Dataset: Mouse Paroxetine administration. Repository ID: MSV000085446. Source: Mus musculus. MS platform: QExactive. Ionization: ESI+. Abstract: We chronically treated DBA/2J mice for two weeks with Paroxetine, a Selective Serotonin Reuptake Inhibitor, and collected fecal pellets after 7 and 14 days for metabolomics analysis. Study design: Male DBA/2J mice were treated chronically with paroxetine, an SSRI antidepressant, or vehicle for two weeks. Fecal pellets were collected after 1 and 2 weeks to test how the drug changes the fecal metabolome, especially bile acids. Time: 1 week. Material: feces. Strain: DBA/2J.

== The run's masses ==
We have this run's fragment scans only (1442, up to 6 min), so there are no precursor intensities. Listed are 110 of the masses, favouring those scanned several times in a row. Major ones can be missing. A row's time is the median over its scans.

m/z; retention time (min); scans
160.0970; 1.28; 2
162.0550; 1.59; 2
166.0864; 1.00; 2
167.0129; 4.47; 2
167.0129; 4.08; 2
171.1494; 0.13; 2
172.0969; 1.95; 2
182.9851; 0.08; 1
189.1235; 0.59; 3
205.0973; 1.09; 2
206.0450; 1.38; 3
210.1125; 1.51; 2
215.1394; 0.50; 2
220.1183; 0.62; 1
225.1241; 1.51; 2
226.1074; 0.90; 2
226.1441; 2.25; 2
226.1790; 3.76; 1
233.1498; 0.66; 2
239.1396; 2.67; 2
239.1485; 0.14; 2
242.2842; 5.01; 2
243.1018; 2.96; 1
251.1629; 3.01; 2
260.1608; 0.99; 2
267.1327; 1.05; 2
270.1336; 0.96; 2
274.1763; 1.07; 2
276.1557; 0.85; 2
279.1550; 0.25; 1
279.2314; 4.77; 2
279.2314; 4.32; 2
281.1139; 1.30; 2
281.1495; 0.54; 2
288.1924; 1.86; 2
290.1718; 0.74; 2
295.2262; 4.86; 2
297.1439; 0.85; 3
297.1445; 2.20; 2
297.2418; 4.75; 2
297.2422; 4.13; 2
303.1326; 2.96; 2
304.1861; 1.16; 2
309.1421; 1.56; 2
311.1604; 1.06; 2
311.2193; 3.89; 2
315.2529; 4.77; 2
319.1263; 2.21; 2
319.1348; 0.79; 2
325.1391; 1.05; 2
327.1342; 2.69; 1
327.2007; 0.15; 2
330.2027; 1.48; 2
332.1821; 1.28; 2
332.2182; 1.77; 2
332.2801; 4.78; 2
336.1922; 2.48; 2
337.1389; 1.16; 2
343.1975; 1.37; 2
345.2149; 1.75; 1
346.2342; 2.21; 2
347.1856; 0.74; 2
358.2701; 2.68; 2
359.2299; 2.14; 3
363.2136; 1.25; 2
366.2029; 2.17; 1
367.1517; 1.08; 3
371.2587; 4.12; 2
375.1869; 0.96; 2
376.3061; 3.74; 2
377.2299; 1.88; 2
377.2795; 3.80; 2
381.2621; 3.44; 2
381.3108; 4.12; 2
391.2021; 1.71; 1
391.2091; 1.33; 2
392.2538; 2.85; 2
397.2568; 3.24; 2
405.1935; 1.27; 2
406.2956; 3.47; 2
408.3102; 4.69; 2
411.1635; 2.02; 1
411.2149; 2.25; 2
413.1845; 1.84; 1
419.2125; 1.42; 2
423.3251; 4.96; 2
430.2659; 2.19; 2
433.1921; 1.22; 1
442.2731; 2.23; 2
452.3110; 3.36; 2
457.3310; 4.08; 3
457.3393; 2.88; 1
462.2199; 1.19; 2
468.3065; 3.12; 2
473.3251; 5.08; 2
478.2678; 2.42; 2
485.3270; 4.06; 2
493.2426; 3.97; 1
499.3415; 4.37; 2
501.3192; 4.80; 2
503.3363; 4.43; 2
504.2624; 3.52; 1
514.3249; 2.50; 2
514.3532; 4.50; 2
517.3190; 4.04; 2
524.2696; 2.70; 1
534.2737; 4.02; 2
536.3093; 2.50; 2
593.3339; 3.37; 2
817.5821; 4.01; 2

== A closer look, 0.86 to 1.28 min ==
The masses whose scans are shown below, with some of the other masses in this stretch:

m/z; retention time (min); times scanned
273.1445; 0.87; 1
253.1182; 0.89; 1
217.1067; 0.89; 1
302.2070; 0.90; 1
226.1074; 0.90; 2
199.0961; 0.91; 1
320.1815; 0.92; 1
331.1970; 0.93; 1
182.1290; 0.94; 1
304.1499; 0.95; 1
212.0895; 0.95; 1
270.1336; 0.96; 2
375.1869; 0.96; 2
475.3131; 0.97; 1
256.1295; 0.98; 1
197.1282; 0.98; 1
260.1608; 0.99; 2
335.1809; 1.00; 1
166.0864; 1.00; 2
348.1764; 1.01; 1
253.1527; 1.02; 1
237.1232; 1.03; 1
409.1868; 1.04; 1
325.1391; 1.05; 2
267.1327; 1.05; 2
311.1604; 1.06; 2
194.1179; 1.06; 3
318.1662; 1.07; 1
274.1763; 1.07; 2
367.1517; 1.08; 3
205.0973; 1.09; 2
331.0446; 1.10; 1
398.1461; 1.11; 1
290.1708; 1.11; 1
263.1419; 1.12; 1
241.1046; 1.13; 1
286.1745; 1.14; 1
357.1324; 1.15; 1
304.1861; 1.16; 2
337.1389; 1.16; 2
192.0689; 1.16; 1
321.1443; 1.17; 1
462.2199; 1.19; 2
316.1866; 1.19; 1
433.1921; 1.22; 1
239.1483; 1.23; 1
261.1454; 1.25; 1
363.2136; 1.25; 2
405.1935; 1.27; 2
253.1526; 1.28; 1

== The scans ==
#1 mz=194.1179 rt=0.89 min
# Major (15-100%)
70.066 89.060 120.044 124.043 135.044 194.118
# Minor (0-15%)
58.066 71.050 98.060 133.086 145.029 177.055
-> Ion formula C11H16NO2+; adduct and structure open.
Annotated peaks: m/z 58.066 C3H8N+; m/z 70.066 C4H8N+; m/z 120.044 C7H6NO+ (loss of C4H10O); m/z 135.044 C8H7O2+ (loss of C3H9N); m/z 194.118 C11H16NO2+ precursor
Chance of each structure for C11H15NO2 [M+H]+: Butyl anthranilate, CCCCOC(=O)c1ccccc1N: 36%; Isobutyl anthranilate, CC(C)COC(=O)c1ccccc1N: 8%; not listed: 56%

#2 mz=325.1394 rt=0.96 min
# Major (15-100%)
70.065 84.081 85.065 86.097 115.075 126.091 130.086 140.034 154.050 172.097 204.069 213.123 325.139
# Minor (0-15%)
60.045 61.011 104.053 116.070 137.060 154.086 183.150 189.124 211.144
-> Small ions: 140.034 C6H6NO3+, 116.070 C5H10NO2+, 86.097 C5H12N+, 85.065 C5H9O+, 84.081 C5H10N+, 70.065 C4H8N+, 60.045 C2H6NO+. Possible markers: 86.097 (leucine or isoleucine immonium), 84.081 (lysine or pipecolate immonium), 70.065 (proline immonium). Tentative formulas, best first: C15H21N2O6+, score 0.44. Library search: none.

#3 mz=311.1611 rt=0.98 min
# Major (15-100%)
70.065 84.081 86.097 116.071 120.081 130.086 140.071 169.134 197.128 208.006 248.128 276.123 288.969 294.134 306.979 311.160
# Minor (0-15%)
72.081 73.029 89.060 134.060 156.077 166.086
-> Ion formula probably C15H23N2O5+. A better scan would help confirm this.
Annotated peaks: m/z 70.065 C4H8N+; m/z 72.081 C4H10N+; m/z 73.029 C3H5O2+; m/z 84.081 C5H10N+; m/z 86.097 C5H12N+; m/z 89.060 C4H9O2+; m/z 116.071 C5H10NO2+; m/z 120.081 C8H10N+; m/z 130.086 C6H12NO2+; m/z 134.060 C8H8NO+; m/z 140.071 C7H10NO2+; m/z 166.086 C9H12NO2+; m/z 169.134 C9H17N2O+; m/z 197.128 C10H17N2O2+; m/z 248.128 C14H18NO3+ (loss of CH5NO2); m/z 276.123 C15H18NO4+ (loss of H2O + NH3); m/z 294.134 C15H20NO5+ (loss of NH3); m/z 311.160 C15H23N2O5+ precursor

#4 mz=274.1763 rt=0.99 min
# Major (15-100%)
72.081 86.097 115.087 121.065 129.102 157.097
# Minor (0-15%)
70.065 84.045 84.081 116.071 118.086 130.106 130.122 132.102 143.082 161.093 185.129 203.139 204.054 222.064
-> C12H24N3O4+; most likely C12H23N3O4 as [M+H]+. No structure assigned.
Annotated peaks: m/z 72.081 C4H10N+; m/z 84.081 C5H10N+; m/z 86.097 C5H12N+; m/z 115.087 C5H11N2O+; m/z 118.086 C5H12NO2+; m/z 121.065 C8H9O+; m/z 129.102 C6H13N2O+; m/z 132.102 C6H14NO2+; m/z 143.082 C6H11N2O2+; m/z 157.097 C7H13N2O2+; m/z 161.093 C6H13N2O3+; m/z 185.129 C9H17N2O2+ (loss of C3H7NO2)
Chance of each structure for C12H23N3O4 [M+H]+: Gly-Val-Val, CC(C)C(NC(=O)C(NC(=O)CN)C(C)C)C(=O)O: 45%; Val-Gly-Val, CC(C)C(N)C(=O)NCC(=O)NC(C(=O)O)C(C)C: 5%; not listed: 50%

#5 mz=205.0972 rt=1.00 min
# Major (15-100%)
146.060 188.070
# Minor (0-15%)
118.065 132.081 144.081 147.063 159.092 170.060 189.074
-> [M+H]+ of Tryptophan (C11H12N2O2); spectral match. NC(Cc1c[nH]c2ccccc12)C(=O)O Ambiguous: O=C(O)CNCc1c[nH]c2ccccc12 fits too.
Annotated peaks: m/z 118.065 C8H8N+ (loss of C3H5NO2); m/z 132.081 C9H10N+ (loss of C2H3NO2); m/z 144.081 C10H10N+ (loss of CH3NO2); m/z 146.060 C9H8NO+ (loss of C2H5NO); m/z 159.092 C10H11N2+ (loss of CH2O2); m/z 170.060 C11H8NO+ (loss of H2O + NH3); m/z 188.070 C11H10NO2+ (loss of NH3)

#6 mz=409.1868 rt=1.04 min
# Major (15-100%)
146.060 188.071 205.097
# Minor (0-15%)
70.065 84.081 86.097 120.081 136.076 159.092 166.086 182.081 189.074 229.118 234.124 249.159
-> Appears at about the same time as scan 5, and the two masses fit one molecule, C11H12N2O2, as [M+H]+ there and [2M+H]+ here. That would make the ion C22H25N4O4+.
Annotated peaks: m/z 70.065 C4H8N+; m/z 84.081 C5H10N+; m/z 86.097 C5H12N+; m/z 120.081 C8H10N+; m/z 136.076 C8H10NO+; m/z 146.060 C9H8NO+; m/z 166.086 C9H12NO2+; m/z 188.071 C11H10NO2+; m/z 205.097 C11H13N2O2+; m/z 234.124 C12H16N3O2+

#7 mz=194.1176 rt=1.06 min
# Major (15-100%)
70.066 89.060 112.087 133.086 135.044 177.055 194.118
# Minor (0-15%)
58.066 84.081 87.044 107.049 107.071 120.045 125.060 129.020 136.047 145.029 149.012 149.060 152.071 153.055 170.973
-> Ion formula C11H16NO2+; adduct and structure open.
Annotated peaks: m/z 58.066 C3H8N+; m/z 70.066 C4H8N+; m/z 84.081 C5H10N+; m/z 107.049 C7H7O+ (loss of C4H9NO); m/z 120.045 C7H6NO+ (loss of C4H10O); m/z 125.060 C7H9O2+ (loss of C4H7N); m/z 135.044 C8H7O2+ (loss of C3H9N); m/z 149.060 C9H9O2+ (loss of C2H7N); m/z 152.071 C8H10NO2+ (loss of C3H6); m/z 194.118 C11H16NO2+ precursor
Chance of each structure for C11H16NO2 [M]+: (4-carboxyphenyl)methyl-trimethylazanium, C[N+](C)(C)Cc1ccc(C(=O)O)cc1: 10%; not listed: 90%

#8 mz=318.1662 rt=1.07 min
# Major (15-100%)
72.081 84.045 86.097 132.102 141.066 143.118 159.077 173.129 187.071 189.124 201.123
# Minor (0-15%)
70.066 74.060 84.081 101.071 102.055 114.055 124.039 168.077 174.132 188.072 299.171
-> C13H24N3O6+; most likely C13H23N3O6 as [M+H]+. No structure assigned.
Annotated peaks: m/z 70.066 C4H8N+; m/z 72.081 C4H10N+; m/z 74.060 C3H8NO+; m/z 84.045 C4H6NO+; m/z 84.081 C5H10N+; m/z 86.097 C5H12N+; m/z 101.071 C4H9N2O+; m/z 102.055 C4H8NO2+; m/z 114.055 C5H8NO2+; m/z 124.039 C6H6NO2+; m/z 132.102 C6H14NO2+; m/z 141.066 C6H9N2O2+; m/z 143.118 C7H15N2O+; m/z 159.077 C6H11N2O3+; m/z 168.077 C7H10N3O2+; m/z 173.129 C8H17N2O2+; m/z 187.071 C7H11N2O4+; m/z 189.124 C8H17N2O3+; m/z 201.123 C9H17N2O3+

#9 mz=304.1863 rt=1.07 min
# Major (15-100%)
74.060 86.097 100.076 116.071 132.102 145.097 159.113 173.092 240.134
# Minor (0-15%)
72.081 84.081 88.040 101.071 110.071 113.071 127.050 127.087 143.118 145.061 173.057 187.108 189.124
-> C13H26N3O5+; most likely C13H25N3O5 as [M+H]+. No structure assigned.
Annotated peaks: m/z 72.081 C4H10N+; m/z 74.060 C3H8NO+; m/z 84.081 C5H10N+; m/z 86.097 C5H12N+; m/z 88.040 C3H6NO2+; m/z 100.076 C5H10NO+; m/z 101.071 C4H9N2O+; m/z 110.071 C5H8N3+; m/z 113.071 C5H9N2O+; m/z 116.071 C5H10NO2+; m/z 127.050 C5H7N2O2+; m/z 127.087 C6H11N2O+; m/z 132.102 C6H14NO2+; m/z 143.118 C7H15N2O+; m/z 145.061 C5H9N2O3+; m/z 145.097 C6H13N2O2+; m/z 159.113 C7H15N2O2+; m/z 173.057 C6H9N2O4+; m/z 173.092 C7H13N2O3+; m/z 187.108 C8H15N2O3+; m/z 189.124 C8H17N2O3+; m/z 240.134 C11H18N3O3+
Chance of each structure for C13H25N3O5 [M+H]+: Thr-Ala-Ile, CCC(C)C(NC(=O)C(C)NC(=O)C(N)C(C)O)C(=O)O: 7%; Thr-Ala-Leu, CC(C)CC(NC(=O)C(C)NC(=O)C(N)C(C)O)C(=O)O: 3%; not listed: 90%

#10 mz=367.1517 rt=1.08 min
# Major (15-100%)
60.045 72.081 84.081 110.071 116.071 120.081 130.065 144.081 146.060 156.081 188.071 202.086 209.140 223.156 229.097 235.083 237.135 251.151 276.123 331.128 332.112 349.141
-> C17H23N2O7+; most likely C17H22N2O7 as [M+H]+. No structure assigned.
Annotated peaks: m/z 60.045 C2H6NO+; m/z 72.081 C4H10N+; m/z 84.081 C5H10N+; m/z 116.071 C5H10NO2+; m/z 120.081 C8H10N+; m/z 130.065 C9H8N+; m/z 144.081 C10H10N+; m/z 146.060 C9H8NO+; m/z 156.081 C11H10N+; m/z 188.071 C11H10NO2+; m/z 202.086 C12H12NO2+; m/z 223.156 C13H21NO2+•; m/z 229.097 C13H13N2O2+; m/z 235.083 C12H13NO4+•; m/z 237.135 C13H19NO3+•; m/z 276.123 C15H18NO4+ (loss of C2H5NO3); m/z 331.128 C17H19N2O5+ (loss of 2 H2O); m/z 332.112 C17H18NO6+ (loss of H2O + NH3); m/z 349.141 C17H21N2O6+ (loss of H2O)
Chance of each structure for C17H22N2O7 [M+H]+: 1-beta-D-Glucopyranosyl-L-tryptophan, NC(Cc1cn(C2OC(CO)C(O)C(O)C2O)c2ccccc12)C(=O)O: 9%; Tryptophan 2-C-mannoside, NC(Cc1c(C2OC(CO)C(O)C(O)C2O)[nH]c2ccccc12)C(=O)O: 6%; not listed: 85%

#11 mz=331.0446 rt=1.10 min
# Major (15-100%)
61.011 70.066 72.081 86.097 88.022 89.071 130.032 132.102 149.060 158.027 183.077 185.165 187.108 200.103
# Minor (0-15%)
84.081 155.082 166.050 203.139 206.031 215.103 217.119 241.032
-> C9H19N2O5S3+; most likely C9H18N2O5S3 as [M+H]+. No structure assigned.
Annotated peaks: m/z 61.011 C2H5S+; m/z 70.066 C4H8N+; m/z 72.081 C4H10N+; m/z 84.081 C5H10N+; m/z 86.097 C5H12N+; m/z 88.022 C3H6NS+; m/z 89.071 C3H9N2O+; m/z 130.032 C5H8NOS+; m/z 132.102 C6H14NO2+; m/z 149.060 C9H9O2+; m/z 155.082 C7H11N2O2+; m/z 158.027 C6H8NO2S+; m/z 166.050 C8H8NO3+; m/z 206.031 C7H12NO2S2+; m/z 241.032 C6H13N2O4S2+ (loss of C3H6OS)
Chance of each structure for C9H18N2O5S3 [M+H]+: CSCSCC(NC(C)=O)C(=O)NCCS(=O)(=O)O: 50%; not listed: 50%

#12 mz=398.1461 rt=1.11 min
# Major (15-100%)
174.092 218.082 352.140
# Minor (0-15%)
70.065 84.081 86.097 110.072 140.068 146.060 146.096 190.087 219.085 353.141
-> Ion formula probably C18H24NO9+.
Annotated peaks: m/z 70.065 C4H8N+; m/z 84.081 C5H10N+; m/z 86.097 C5H12N+; m/z 146.060 C9H8NO+; m/z 146.096 C10H12N+; m/z 174.092 C11H12NO+; m/z 190.087 C11H12NO2+; m/z 218.082 C12H12NO3+; m/z 352.140 C17H22NO7+ (loss of CH2O2)

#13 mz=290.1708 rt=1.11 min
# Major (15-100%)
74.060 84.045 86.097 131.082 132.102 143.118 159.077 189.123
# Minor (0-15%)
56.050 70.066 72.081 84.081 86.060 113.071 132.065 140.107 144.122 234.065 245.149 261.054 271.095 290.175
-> C12H24N3O5+; most likely C12H23N3O5 as [M+H]+. No structure assigned.
Annotated peaks: m/z 56.050 C3H6N+; m/z 70.066 C4H8N+; m/z 72.081 C4H10N+; m/z 74.060 C3H8NO+; m/z 84.045 C4H6NO+; m/z 84.081 C5H10N+; m/z 86.060 C4H8NO+; m/z 86.097 C5H12N+; m/z 113.071 C5H9N2O+; m/z 131.082 C5H11N2O2+; m/z 132.065 C5H10NO3+; m/z 132.102 C6H14NO2+; m/z 140.107 C8H14NO+; m/z 143.118 C7H15N2O+; m/z 159.077 C6H11N2O3+; m/z 189.123 C8H17N2O3+; m/z 245.149 C11H21N2O4+ (loss of CH3NO); m/z 290.175 C12H24N3O5+ precursor
Chance of each structure for C12H23N3O5 [M+H]+: Thr-Gly-Leu, CC(C)CC(NC(=O)CNC(=O)C(N)C(C)O)C(=O)O: 29%; Thr-Gly-Ile, CCC(C)C(NC(=O)CNC(=O)C(N)C(C)O)C(=O)O: 13%; not listed: 58%

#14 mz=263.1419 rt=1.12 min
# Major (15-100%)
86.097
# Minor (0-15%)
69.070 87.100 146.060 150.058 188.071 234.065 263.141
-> Ion formula probably C11H23N2O3S+. The call may need more than this one scan.
Annotated peaks: m/z 69.070 C5H9+; m/z 86.097 C5H12N+; m/z 150.058 C5H12NO2S+; m/z 263.141 C11H23N2O3S+ precursor
Chance of each structure for C11H22N2O3S [M+H]+: Leu-met, CSCCC(NC(=O)C(N)CC(C)C)C(=O)O: 9%; H-Ile-Met-OH, CCC(C)C(N)C(=O)NC(CCSC)C(=O)O: 3%; not listed: 88%

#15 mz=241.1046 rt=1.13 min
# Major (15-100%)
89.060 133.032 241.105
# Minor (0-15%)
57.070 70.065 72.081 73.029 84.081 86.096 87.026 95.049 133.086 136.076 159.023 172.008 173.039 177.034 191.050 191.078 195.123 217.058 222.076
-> Small ions: 89.060 C4H9O2+, 86.096 C5H12N+, 84.081 C5H10N+, 73.029 C3H5O2+, 72.081 C4H10N+, 70.065 C4H8N+, 57.070 C4H9+. Possible markers: 89.060 (polyethylene glycol unit), 86.096 (leucine or isoleucine immonium), 84.081 (lysine or pipecolate immonium). No confident formula. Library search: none.

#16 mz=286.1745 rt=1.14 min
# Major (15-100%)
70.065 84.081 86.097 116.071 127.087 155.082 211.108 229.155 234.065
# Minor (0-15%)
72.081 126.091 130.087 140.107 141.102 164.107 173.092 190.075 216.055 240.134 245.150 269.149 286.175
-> C13H24N3O4+; most likely C13H23N3O4 as [M+H]+. No structure assigned.
Annotated peaks: m/z 70.065 C4H8N+; m/z 72.081 C4H10N+; m/z 84.081 C5H10N+; m/z 86.097 C5H12N+; m/z 116.071 C5H10NO2+; m/z 126.091 C7H12NO+; m/z 127.087 C6H11N2O+; m/z 130.087 C6H12NO2+; m/z 140.107 C8H14NO+; m/z 141.102 C7H13N2O+; m/z 155.082 C7H11N2O2+; m/z 164.107 C10H14NO+; m/z 173.092 C7H13N2O3+; m/z 211.108 C10H15N2O3+ (loss of C3H9NO); m/z 229.155 C11H21N2O3+ (loss of C2H3NO); m/z 240.134 C11H18N3O3+ (loss of C2H6O); m/z 245.150 C11H21N2O4+ (loss of C2H3N); m/z 269.149 C13H21N2O4+ (loss of NH3); m/z 286.175 C13H24N3O4+ precursor
Chance of each structure for C13H23N3O4 [M+H]+: Gly-Pro-Ile, CCC(C)C(NC(=O)C1CCCN1C(=O)CN)C(=O)O: 15%; Gly-Pro-Leu, CC(C)CC(NC(=O)C1CCCN1C(=O)CN)C(=O)O: 10%; not listed: 75%

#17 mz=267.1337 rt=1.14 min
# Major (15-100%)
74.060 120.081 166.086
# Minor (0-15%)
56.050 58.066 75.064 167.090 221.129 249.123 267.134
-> Putatively H-Thr-Phe-OH (C13H18N2O4, [M+H]+): C(=O)(NC(Cc1ccccc1)C(=O)O)C(N)C(C)O.
Annotated peaks: m/z 56.050 C3H6N+; m/z 58.066 C3H8N+; m/z 74.060 C3H8NO+; m/z 120.081 C8H10N+ phenylalanine immonium; m/z 166.086 C9H12NO2+; m/z 221.129 C12H17N2O2+ (loss of CH2O2); m/z 249.123 C13H17N2O3+ (loss of H2O); m/z 267.134 C13H19N2O4+ precursor

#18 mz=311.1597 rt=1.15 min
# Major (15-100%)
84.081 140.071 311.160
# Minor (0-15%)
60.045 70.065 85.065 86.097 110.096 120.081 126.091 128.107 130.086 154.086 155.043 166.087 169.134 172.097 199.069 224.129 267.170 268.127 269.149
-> C15H23N2O5+; most likely C15H22N2O5 as [M+H]+. No structure assigned.
Annotated peaks: m/z 60.045 C2H6NO+; m/z 70.065 C4H8N+; m/z 84.081 C5H10N+; m/z 85.065 C5H9O+; m/z 86.097 C5H12N+; m/z 110.096 C7H12N+; m/z 120.081 C8H10N+; m/z 126.091 C7H12NO+; m/z 128.107 C7H14NO+; m/z 130.086 C6H12NO2+; m/z 140.071 C7H10NO2+; m/z 154.086 C8H12NO2+; m/z 166.087 C9H12NO2+; m/z 169.134 C9H17N2O+; m/z 172.097 C8H14NO3+; m/z 224.129 C12H18NO3+ (loss of C3H5NO2); m/z 267.170 C14H23N2O3+ (loss of CO2); m/z 269.149 C13H21N2O4+ (loss of C2H2O); m/z 311.160 C15H23N2O5+ precursor
Chance of each structure for C15H22N2O5 [M+H]+: COc1cn(CCCCC(NC(C)=O)C(=O)O)c(C)cc1=O (in silico): 7%; CCc1c(O)c(=O)ccn1CCCCC(NC(C)=O)C(=O)O (in silico): 3%; not listed: 90%

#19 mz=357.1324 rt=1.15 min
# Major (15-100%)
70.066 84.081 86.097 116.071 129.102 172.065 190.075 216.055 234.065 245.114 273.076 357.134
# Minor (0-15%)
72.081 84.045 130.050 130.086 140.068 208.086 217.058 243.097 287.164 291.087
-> Small ions: 130.050 C5H8NO3+, 116.071 C5H10NO2+, 86.097 C5H12N+, 84.081 C5H10N+, 84.045 C4H6NO+, 72.081 C4H10N+, 70.066 C4H8N+. Possible markers: 86.097 (leucine or isoleucine immonium), 84.081 (lysine or pipecolate immonium), 70.066 (proline immonium). No confident formula. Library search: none.

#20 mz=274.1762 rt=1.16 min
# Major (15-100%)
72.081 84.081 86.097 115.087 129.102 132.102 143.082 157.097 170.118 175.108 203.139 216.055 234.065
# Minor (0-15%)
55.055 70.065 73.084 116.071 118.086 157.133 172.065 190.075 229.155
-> C12H24N3O4+; most likely C12H23N3O4 as [M+H]+. No structure assigned.
Annotated peaks: m/z 55.055 C4H7+; m/z 70.065 C4H8N+; m/z 72.081 C4H10N+; m/z 84.081 C5H10N+; m/z 86.097 C5H12N+; m/z 115.087 C5H11N2O+; m/z 116.071 C5H10NO2+; m/z 118.086 C5H12NO2+; m/z 129.102 C6H13N2O+; m/z 132.102 C6H14NO2+; m/z 143.082 C6H11N2O2+; m/z 157.097 C7H13N2O2+; m/z 157.133 C8H17N2O+; m/z 170.118 C9H16NO2+; m/z 175.108 C7H15N2O3+ (loss of C5H9NO); m/z 203.139 C9H19N2O3+ (loss of C3H5NO); m/z 229.155 C11H21N2O3+ (loss of CH3NO)

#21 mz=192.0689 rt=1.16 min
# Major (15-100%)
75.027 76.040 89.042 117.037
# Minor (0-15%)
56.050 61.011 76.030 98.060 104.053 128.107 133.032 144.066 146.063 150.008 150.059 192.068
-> C7H14NO3S+; most likely C7H13NO3S as [M+H]+. No structure assigned.
Annotated peaks: m/z 61.011 C2H5S+; m/z 75.027 C3H7S+; m/z 76.040 C2H6NO2+; m/z 89.042 C4H9S+; m/z 98.060 C5H8NO+ (loss of C2H6O2S); m/z 104.053 C4H10NS+ (loss of C3H4O3); m/z 117.037 C5H9OS+ (loss of C2H5NO2); m/z 128.107 C7H14NO+ (loss of O2S); m/z 144.066 C6H10NO3+ (loss of CH4S); m/z 146.063 C6H12NOS+ (loss of CH2O2); m/z 150.059 C5H12NO2S+ (loss of C2H2O); m/z 192.068 C7H14NO3S+ precursor

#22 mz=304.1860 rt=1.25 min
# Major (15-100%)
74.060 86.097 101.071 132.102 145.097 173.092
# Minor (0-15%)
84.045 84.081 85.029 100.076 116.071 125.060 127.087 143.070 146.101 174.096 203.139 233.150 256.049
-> C13H26N3O5+; most likely C13H25N3O5 as [M+H]+. No structure assigned. Class: Polypeptides.
Annotated peaks: m/z 74.060 C3H8NO+; m/z 84.045 C4H6NO+; m/z 84.081 C5H10N+; m/z 85.029 C4H5O2+; m/z 86.097 C5H12N+; m/z 100.076 C5H10NO+; m/z 101.071 C4H9N2O+; m/z 125.060 C7H9O2+; m/z 127.087 C6H11N2O+; m/z 132.102 C6H14NO2+; m/z 145.097 C6H13N2O2+; m/z 173.092 C7H13N2O3+; m/z 203.139 C9H19N2O3+
Chance of each structure for C13H25N3O5 [M+H]+: Ala-Thr-Leu, CC(C)CC(NC(=O)C(NC(=O)C(C)N)C(C)O)C(=O)O: 11%; Thr-Ala-Leu, CC(C)CC(NC(=O)C(C)NC(=O)C(N)C(C)O)C(=O)O: 6%; Ala-Thr-Ile, CCC(C)C(NC(=O)C(NC(=O)C(C)N)C(C)O)C(=O)O: 4%; not listed: 79%

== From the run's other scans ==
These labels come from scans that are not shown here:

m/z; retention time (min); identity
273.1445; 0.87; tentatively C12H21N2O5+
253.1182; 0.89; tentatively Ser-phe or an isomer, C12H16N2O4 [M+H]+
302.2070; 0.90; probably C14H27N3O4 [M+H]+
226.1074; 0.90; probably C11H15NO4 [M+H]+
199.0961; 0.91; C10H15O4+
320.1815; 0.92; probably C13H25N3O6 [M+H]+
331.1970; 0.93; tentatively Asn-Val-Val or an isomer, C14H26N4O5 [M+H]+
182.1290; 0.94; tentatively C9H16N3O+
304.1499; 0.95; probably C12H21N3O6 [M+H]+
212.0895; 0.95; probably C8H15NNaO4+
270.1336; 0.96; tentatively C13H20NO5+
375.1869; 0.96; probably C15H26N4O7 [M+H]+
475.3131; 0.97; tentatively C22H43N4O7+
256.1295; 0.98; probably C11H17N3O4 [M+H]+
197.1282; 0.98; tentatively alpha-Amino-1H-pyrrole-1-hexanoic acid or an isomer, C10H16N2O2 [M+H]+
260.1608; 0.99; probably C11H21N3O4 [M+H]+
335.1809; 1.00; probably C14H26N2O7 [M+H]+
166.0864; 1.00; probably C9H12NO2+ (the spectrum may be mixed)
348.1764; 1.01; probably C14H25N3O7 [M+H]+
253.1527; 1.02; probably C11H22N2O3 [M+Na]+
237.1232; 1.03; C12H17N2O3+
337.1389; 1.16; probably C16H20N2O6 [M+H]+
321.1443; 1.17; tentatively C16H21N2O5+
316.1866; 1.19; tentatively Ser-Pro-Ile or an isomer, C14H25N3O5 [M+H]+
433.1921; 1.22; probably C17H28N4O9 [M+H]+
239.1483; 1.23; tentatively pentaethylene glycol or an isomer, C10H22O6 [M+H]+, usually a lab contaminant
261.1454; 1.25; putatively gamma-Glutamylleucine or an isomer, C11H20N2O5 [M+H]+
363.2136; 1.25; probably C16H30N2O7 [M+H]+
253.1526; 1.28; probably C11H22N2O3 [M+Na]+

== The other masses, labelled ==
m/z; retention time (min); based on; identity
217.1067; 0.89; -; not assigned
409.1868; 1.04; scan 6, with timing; probably [2M+H]+ of the molecule that gives 205.0973 (putatively Tryptophan or an isomer)
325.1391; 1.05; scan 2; not assigned
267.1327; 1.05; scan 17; putatively H-Thr-Phe-OH, C13H18N2O4 [M+H]+
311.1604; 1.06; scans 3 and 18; probably C15H22N2O5 [M+H]+
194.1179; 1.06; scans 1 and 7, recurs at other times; C11H16NO2+ (perhaps background, or a peak's tail)
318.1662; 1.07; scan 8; probably C13H23N3O6 [M+H]+
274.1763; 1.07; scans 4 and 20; probably C12H23N3O4 [M+H]+
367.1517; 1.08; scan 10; probably C17H22N2O7 [M+H]+
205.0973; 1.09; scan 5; putatively Tryptophan or an isomer, C11H12N2O2 [M+H]+
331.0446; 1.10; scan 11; probably C9H18N2O5S3 [M+H]+
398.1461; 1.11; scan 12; tentatively C18H24NO9+
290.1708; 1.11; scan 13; probably C12H23N3O5 [M+H]+
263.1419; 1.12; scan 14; tentatively C11H23N2O3S+
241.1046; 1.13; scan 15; not assigned
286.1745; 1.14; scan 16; probably C13H23N3O4 [M+H]+
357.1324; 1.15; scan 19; not assigned
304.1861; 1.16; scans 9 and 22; probably C13H25N3O5 [M+H]+
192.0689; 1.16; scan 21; probably C7H13NO3S [M+H]+
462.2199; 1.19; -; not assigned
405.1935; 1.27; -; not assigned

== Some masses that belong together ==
- At 1.09 min, 2 masses probably come from one molecule, putatively Tryptophan or an isomer (C11H12N2O2): 205.0973 [M+H]+ and 409.1868 [2M+H]+.